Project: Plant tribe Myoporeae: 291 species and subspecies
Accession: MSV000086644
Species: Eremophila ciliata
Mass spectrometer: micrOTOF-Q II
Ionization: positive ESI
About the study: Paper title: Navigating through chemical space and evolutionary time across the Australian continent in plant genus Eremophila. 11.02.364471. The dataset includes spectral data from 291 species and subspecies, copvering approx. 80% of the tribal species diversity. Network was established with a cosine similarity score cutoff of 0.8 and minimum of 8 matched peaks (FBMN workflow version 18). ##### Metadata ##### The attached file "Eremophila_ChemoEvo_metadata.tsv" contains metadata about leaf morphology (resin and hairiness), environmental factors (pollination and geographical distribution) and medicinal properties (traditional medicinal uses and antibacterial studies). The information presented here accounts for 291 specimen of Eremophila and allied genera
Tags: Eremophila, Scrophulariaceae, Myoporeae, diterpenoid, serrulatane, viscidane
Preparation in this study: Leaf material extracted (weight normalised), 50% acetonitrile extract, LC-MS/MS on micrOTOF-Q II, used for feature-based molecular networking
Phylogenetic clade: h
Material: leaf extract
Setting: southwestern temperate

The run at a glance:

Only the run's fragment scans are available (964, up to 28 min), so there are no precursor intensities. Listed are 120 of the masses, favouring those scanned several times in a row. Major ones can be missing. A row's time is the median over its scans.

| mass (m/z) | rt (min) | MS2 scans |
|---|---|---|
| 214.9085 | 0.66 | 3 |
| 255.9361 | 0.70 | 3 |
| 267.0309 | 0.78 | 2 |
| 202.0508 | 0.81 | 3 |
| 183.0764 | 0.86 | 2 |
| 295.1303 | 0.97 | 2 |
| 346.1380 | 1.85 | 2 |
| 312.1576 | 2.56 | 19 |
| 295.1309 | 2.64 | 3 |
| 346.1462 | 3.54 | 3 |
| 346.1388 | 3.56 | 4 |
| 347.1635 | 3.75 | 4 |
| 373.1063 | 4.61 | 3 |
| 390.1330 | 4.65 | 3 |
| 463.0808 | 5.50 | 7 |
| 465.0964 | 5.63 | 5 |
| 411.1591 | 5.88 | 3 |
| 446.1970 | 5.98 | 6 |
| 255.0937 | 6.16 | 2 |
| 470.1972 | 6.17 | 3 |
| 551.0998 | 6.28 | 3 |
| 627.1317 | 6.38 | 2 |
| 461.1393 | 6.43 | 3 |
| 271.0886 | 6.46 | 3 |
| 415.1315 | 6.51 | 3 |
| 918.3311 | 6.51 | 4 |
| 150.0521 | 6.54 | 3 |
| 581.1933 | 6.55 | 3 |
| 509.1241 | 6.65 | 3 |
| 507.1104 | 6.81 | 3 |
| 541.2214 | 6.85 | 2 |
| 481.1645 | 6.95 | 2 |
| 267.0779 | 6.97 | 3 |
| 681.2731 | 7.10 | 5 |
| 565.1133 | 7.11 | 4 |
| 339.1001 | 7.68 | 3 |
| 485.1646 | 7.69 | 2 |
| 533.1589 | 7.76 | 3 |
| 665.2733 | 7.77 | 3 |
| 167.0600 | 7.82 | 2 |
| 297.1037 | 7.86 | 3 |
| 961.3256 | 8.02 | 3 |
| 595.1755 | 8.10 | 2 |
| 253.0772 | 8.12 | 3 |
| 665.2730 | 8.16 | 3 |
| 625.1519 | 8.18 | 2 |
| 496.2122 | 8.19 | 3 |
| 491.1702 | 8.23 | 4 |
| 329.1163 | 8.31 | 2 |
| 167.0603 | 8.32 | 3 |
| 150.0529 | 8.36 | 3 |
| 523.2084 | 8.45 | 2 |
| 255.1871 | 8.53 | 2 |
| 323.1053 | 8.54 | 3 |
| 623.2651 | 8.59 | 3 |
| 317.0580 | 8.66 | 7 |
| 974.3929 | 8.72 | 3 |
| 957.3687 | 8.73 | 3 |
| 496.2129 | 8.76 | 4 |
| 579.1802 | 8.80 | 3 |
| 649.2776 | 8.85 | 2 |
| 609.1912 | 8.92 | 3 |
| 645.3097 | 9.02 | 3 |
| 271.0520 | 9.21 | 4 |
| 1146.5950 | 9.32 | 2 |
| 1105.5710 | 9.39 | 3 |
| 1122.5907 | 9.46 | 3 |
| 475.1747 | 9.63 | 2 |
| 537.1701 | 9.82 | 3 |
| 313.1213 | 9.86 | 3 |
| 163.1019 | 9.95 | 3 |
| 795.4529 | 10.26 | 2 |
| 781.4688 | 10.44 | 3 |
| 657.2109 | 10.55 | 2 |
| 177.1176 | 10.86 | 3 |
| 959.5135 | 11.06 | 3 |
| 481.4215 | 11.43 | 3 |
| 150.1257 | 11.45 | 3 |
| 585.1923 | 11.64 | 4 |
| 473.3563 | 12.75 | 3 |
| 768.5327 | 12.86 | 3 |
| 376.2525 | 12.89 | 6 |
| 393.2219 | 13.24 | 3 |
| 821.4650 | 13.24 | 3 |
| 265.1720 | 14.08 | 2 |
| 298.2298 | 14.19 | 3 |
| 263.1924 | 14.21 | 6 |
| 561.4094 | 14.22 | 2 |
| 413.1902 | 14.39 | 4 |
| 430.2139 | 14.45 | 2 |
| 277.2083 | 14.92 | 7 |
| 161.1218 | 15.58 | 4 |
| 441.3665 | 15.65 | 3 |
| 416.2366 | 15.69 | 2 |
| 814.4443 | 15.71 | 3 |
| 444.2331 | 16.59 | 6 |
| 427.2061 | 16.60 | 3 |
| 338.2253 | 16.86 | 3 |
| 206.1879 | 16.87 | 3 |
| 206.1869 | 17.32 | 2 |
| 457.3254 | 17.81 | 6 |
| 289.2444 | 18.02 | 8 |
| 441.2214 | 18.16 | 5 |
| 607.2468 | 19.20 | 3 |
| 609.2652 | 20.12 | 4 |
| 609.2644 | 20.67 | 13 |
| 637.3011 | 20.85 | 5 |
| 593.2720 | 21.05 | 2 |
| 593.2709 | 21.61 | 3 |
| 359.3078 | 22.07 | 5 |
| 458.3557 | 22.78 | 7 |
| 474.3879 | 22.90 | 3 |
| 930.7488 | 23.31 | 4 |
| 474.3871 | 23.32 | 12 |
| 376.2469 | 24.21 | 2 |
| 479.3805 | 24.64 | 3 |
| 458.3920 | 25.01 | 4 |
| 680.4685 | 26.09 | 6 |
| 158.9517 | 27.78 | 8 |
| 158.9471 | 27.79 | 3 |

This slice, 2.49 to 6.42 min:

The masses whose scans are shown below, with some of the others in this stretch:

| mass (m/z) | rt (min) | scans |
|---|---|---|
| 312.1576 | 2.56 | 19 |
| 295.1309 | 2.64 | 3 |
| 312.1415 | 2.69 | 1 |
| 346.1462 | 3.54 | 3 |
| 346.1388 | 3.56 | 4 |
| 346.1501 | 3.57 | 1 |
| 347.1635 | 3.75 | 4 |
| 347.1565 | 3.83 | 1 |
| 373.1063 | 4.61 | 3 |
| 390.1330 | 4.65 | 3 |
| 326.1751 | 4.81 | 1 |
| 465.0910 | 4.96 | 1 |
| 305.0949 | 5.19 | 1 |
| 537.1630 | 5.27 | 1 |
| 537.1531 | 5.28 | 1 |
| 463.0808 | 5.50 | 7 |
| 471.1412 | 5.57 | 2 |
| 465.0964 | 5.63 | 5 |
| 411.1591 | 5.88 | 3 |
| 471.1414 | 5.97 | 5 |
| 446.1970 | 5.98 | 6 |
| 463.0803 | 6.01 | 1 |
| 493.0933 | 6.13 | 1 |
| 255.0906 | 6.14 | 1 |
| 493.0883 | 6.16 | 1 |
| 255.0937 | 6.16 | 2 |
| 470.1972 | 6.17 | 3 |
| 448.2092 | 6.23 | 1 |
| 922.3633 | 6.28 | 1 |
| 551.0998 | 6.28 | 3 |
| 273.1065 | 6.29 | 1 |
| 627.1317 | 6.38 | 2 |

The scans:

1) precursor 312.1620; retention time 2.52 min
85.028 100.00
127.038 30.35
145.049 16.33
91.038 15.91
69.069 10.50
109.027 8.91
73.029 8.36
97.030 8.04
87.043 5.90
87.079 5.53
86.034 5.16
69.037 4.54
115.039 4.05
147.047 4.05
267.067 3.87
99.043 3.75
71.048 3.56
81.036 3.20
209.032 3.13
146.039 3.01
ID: Likely formula C12H22O8 ([M+NH4]+, ion C12H26NO8+).
Peaks: 145.049: C6H9O4+ | 127.038: C6H7O3+ | 115.039: C5H7O3+ | 109.027: C6H5O2+ | 91.038: C3H7O3+ | 87.079: C5H11O+ | 87.043: C4H7O2+ | 85.028: C4H5O2+ | 73.029: C3H5O2+ | 69.069: C5H9+

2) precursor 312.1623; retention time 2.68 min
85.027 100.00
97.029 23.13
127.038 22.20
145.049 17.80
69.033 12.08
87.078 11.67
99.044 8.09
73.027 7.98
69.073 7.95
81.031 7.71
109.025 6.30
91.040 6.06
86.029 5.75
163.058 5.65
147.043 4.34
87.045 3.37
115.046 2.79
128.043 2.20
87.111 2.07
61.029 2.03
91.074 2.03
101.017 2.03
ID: Likely formula C12H22O8 ([M+NH4]+, ion C12H26NO8+).
Peaks: 147.043: C9H7O2+ | 145.049: C6H9O4+ | 127.038: C6H7O3+ | 99.044: C5H7O2+ | 97.029: C5H5O2+ | 91.040: C3H7O3+ | 85.027: C4H5O2+ | 73.027: C3H5O2+ | 69.033: C4H5O+

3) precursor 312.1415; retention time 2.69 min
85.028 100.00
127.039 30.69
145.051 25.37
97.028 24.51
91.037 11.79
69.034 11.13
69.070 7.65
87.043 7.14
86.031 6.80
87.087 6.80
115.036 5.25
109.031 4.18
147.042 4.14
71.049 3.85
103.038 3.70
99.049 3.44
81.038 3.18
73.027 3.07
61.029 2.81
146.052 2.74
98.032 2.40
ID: Ion formula probably C15H22NO6+.
Peaks: 147.042: C9H7O2+ | 145.051: C6H9O4+ | 127.039: C6H7O3+ | 97.028: C5H5O2+ | 91.037: C3H7O3+ | 87.043: C4H7O2+ | 85.028: C4H5O2+ | 69.070: C5H9+ | 69.034: C4H5O+

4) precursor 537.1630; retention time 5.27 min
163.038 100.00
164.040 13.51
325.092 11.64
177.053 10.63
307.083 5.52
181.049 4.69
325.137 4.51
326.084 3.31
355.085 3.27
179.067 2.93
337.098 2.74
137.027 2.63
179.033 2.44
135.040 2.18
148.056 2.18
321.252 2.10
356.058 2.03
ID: Ion formula probably C25H29O13+.
Peaks: 325.092: C15H17O8+ | 307.083: C15H15O7+ | 181.049: C9H9O4+ | 177.053: C10H9O3+ | 163.038: C9H7O3+

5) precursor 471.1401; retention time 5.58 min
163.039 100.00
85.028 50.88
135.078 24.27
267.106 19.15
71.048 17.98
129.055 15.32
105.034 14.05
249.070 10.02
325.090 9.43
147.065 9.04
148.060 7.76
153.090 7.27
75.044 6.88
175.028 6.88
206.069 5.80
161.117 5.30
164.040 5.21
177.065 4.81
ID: Likely metal adduct ion.

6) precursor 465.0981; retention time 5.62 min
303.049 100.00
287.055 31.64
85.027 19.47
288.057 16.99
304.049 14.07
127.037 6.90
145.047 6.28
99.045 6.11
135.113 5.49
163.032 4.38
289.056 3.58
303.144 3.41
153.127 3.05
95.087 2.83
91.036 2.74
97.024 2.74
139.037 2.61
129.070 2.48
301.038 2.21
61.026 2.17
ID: Ion formula probably C21H21O12+. A better scan would help confirm this.
Peaks: 303.049: C15H11O7+ | 287.055: C15H11O6+ | 127.037: C6H7O3+ | 99.045: C5H7O2+ | 85.027: C4H5O2+

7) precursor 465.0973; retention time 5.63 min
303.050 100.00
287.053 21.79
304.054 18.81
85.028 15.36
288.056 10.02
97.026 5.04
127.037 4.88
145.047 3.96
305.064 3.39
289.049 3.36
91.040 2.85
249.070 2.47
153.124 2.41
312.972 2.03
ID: The ion is C21H21O12+.
Peaks: 303.050: C15H11O7+ | 287.053: C15H11O6+ | 97.026: C5H5O2+ | 85.028: C4H5O2+

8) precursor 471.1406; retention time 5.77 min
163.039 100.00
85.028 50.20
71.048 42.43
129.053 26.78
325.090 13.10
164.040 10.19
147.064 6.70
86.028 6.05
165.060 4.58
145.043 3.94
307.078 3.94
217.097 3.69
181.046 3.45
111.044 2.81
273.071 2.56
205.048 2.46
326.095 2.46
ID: Likely metal adduct ion.

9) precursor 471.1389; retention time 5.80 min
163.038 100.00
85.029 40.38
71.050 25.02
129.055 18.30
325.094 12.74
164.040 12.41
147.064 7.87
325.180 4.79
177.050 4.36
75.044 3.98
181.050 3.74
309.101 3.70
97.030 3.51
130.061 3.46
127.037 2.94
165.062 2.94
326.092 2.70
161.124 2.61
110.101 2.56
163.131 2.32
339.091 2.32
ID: Likely metal adduct ion.

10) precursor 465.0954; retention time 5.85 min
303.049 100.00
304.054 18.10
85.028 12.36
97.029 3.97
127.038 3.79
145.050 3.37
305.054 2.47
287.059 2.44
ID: The ion is C21H21O12+.
Peaks: 303.049: C15H11O7+ | 85.028: C4H5O2+

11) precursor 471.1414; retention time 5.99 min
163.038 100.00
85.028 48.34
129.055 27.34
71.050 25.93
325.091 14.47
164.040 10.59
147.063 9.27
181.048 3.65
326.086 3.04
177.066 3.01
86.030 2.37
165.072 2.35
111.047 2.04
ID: Likely metal adduct ion.

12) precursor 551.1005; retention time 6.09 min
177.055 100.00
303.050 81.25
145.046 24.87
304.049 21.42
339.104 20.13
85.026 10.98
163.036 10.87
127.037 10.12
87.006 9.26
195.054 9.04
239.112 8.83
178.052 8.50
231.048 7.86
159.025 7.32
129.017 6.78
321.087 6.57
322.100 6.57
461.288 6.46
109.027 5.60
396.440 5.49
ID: Ion formula probably C24H23O15+.
Peaks: 303.050: C15H11O7+ | 231.048: C9H11O7+ | 177.055: C10H9O3+ | 129.017: C5H5O4+ | 127.037: C6H7O3+ | 109.027: C6H5O2+
Structure candidates for C24H22O15 [M+H]+, most likely first: Quercetin 3-O-malonylglucoside, O=C(O)CC(=O)OCC1OC(Oc2c(-c3ccc(O)c(O)c3)oc3cc(O)cc(O)c3c2=O)C(O)C(O)C1O (0.11) | O=C(O)CC(=O)OC1C(Oc2c(-c3ccc(O)c(O)c3)oc3cc(O)cc(O)c3c2=O)OC(CO)C(O)C1O (0.06) | something else (0.83)

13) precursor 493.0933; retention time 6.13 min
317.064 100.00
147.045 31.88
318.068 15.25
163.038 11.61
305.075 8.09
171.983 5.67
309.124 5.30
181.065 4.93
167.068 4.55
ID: Likely formula C22H20O13 ([M+H]+, ion C22H21O13+). A better scan would help confirm this.
Peaks: 317.064: C16H13O7+ | 181.065: C13H9O+ | 163.038: C9H7O3+ | 147.045: C9H7O2+

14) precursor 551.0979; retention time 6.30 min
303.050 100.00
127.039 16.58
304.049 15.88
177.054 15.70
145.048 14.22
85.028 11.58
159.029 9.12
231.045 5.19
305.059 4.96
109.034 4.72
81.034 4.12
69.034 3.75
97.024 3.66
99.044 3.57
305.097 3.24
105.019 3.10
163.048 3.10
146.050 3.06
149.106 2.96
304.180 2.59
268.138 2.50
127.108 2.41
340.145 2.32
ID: Likely formula C24H22O15 ([M+H]+, ion C24H23O15+).
Peaks: 303.050: C15H11O7+ | 177.054: C10H9O3+ | 159.029: C6H7O5+ | 145.048: C6H9O4+ | 127.039: C6H7O3+ | 85.028: C4H5O2+ | 81.034: C5H5O+

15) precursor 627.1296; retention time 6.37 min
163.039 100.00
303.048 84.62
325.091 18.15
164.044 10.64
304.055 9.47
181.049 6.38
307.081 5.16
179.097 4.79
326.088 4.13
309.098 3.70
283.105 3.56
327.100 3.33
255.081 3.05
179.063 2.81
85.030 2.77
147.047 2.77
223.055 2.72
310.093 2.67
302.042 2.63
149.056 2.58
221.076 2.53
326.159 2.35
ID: Tentatively O=C(C=Cc1ccc(O)c(O)c1)OCC1OC(Oc2ccc(-c3oc4cc(O)cc(O)c4c(=O)c3O)cc2O)C(O)C(O)C1O or a related isomer (C30H26O15, [M+H]+). A better scan would help confirm this.
Peaks: 325.091: C15H17O8+ | 307.081: C15H15O7+ | 303.048: C15H11O7+ | 181.049: C9H9O4+ | 163.039: C9H7O3+

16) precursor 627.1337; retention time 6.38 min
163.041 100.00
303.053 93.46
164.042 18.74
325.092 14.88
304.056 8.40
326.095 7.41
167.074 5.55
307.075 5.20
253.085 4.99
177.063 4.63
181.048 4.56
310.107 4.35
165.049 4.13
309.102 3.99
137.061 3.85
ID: Tentatively O=C(C=Cc1ccc(O)c(O)c1)OCC1OC(Oc2ccc(-c3oc4cc(O)cc(O)c4c(=O)c3O)cc2O)C(O)C(O)C1O or a related isomer (C30H26O15, [M+H]+).
Peaks: 325.092: C15H17O8+ | 253.085: C16H13O3+ | 181.048: C9H9O4+ | 163.041: C9H7O3+

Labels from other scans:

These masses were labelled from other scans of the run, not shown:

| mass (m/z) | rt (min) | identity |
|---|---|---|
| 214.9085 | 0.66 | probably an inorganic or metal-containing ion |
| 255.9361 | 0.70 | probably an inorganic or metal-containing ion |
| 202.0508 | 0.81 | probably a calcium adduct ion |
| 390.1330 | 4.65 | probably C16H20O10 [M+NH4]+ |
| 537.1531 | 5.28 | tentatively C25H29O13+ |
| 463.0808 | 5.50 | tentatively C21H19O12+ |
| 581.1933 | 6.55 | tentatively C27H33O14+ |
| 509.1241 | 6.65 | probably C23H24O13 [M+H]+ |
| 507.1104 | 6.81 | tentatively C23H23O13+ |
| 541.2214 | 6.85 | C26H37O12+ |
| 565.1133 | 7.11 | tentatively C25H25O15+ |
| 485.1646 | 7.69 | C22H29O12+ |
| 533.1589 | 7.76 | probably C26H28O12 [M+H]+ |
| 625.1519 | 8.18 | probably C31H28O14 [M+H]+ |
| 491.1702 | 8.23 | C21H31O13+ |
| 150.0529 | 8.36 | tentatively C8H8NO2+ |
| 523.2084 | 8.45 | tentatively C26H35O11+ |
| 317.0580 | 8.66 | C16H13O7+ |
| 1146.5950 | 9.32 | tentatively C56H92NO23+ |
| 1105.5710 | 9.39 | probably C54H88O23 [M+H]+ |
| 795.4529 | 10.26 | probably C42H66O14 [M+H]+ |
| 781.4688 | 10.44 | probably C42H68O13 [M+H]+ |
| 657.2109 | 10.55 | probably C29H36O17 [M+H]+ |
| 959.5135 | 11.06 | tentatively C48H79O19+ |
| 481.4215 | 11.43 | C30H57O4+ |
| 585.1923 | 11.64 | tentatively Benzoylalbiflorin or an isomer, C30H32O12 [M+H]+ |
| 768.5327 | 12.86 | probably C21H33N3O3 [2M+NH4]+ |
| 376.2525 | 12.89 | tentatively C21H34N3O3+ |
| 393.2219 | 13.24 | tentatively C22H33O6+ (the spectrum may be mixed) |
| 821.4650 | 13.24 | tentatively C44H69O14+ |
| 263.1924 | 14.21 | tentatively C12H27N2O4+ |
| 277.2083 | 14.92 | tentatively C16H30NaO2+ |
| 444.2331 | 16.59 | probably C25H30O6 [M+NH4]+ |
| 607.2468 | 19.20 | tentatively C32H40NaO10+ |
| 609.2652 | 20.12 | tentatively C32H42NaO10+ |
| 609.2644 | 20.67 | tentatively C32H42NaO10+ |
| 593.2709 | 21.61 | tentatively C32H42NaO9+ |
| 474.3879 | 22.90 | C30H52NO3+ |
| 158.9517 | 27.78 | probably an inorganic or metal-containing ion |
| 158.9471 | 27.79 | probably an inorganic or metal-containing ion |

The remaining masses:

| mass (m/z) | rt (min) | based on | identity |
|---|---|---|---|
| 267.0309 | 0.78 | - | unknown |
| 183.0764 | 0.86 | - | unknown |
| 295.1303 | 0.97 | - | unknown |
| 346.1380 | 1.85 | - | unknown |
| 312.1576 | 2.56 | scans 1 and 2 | probably C12H22O8 [M+NH4]+ |
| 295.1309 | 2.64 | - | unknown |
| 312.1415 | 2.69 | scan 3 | tentatively C15H22NO6+ |
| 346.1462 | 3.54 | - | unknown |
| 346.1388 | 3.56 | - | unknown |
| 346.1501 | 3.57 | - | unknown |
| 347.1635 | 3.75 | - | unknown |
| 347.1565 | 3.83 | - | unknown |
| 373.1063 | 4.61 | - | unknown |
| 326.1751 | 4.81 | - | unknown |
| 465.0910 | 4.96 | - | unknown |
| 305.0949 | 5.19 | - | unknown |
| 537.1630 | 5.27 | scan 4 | tentatively C25H29O13+ |
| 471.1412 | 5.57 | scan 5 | probably a metal adduct ion |
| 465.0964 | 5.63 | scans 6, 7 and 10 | tentatively C21H21O12+ |
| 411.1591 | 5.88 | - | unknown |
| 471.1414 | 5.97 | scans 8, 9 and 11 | probably a metal adduct ion |
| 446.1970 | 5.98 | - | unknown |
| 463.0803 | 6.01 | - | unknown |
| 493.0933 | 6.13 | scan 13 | probably C22H20O13 [M+H]+ |
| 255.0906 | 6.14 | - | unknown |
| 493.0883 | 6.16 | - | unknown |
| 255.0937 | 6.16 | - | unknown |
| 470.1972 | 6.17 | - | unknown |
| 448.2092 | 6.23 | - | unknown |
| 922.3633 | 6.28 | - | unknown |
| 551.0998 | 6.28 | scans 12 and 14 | probably C24H22O15 [M+H]+ |
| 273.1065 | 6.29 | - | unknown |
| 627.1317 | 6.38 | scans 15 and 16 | tentatively O=C(C=Cc1ccc(O)c(O)c1)OCC1OC(Oc2ccc(-c3oc4cc(O)cc(O)c4c(=O)c3O)cc2O)C(O)C(O)C1O or an isomer, C30H26O15 [M+H]+ |
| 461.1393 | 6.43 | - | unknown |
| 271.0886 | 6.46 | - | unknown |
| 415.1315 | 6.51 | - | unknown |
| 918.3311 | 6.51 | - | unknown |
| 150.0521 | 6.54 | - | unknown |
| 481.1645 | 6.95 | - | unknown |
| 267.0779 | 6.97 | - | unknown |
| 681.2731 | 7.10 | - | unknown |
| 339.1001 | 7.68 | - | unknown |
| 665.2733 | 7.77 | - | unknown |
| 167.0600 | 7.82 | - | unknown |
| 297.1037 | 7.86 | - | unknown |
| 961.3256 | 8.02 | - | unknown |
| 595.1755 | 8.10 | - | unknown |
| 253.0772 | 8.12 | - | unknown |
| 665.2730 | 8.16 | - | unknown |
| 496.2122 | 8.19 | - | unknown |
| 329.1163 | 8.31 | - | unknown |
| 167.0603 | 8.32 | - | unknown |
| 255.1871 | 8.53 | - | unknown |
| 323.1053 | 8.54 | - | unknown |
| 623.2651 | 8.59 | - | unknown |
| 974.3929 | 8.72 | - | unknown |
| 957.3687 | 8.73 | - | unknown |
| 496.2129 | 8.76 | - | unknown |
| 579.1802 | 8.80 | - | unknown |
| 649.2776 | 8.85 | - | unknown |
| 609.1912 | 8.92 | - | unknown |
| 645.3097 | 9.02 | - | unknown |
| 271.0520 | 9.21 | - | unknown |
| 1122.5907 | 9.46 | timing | probably [M+NH4]+ of the molecule that gives 1105.5710 (C54H88O23) |
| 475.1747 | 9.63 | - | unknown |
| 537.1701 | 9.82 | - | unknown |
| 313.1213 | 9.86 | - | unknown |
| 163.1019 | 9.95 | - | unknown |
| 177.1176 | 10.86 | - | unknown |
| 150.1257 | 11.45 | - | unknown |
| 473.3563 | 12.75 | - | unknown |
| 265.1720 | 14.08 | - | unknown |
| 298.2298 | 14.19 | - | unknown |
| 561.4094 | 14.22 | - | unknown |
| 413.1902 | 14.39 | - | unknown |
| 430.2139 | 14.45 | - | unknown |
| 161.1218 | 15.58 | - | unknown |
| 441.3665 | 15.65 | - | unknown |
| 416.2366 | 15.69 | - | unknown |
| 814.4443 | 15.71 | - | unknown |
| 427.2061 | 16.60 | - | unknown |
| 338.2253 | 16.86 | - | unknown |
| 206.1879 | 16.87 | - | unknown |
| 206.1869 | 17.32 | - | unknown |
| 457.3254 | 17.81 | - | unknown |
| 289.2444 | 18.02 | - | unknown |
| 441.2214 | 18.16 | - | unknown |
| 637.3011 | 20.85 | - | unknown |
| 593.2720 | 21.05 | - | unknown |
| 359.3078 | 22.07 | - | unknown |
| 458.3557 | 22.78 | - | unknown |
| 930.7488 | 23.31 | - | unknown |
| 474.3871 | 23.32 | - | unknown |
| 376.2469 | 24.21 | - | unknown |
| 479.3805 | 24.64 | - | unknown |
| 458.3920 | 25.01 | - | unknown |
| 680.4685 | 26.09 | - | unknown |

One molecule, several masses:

- At 9.39 min, 2 masses probably come from one molecule, C54H88O23: 1105.5710 [M+H]+ and 1122.5907 [M+NH4]+.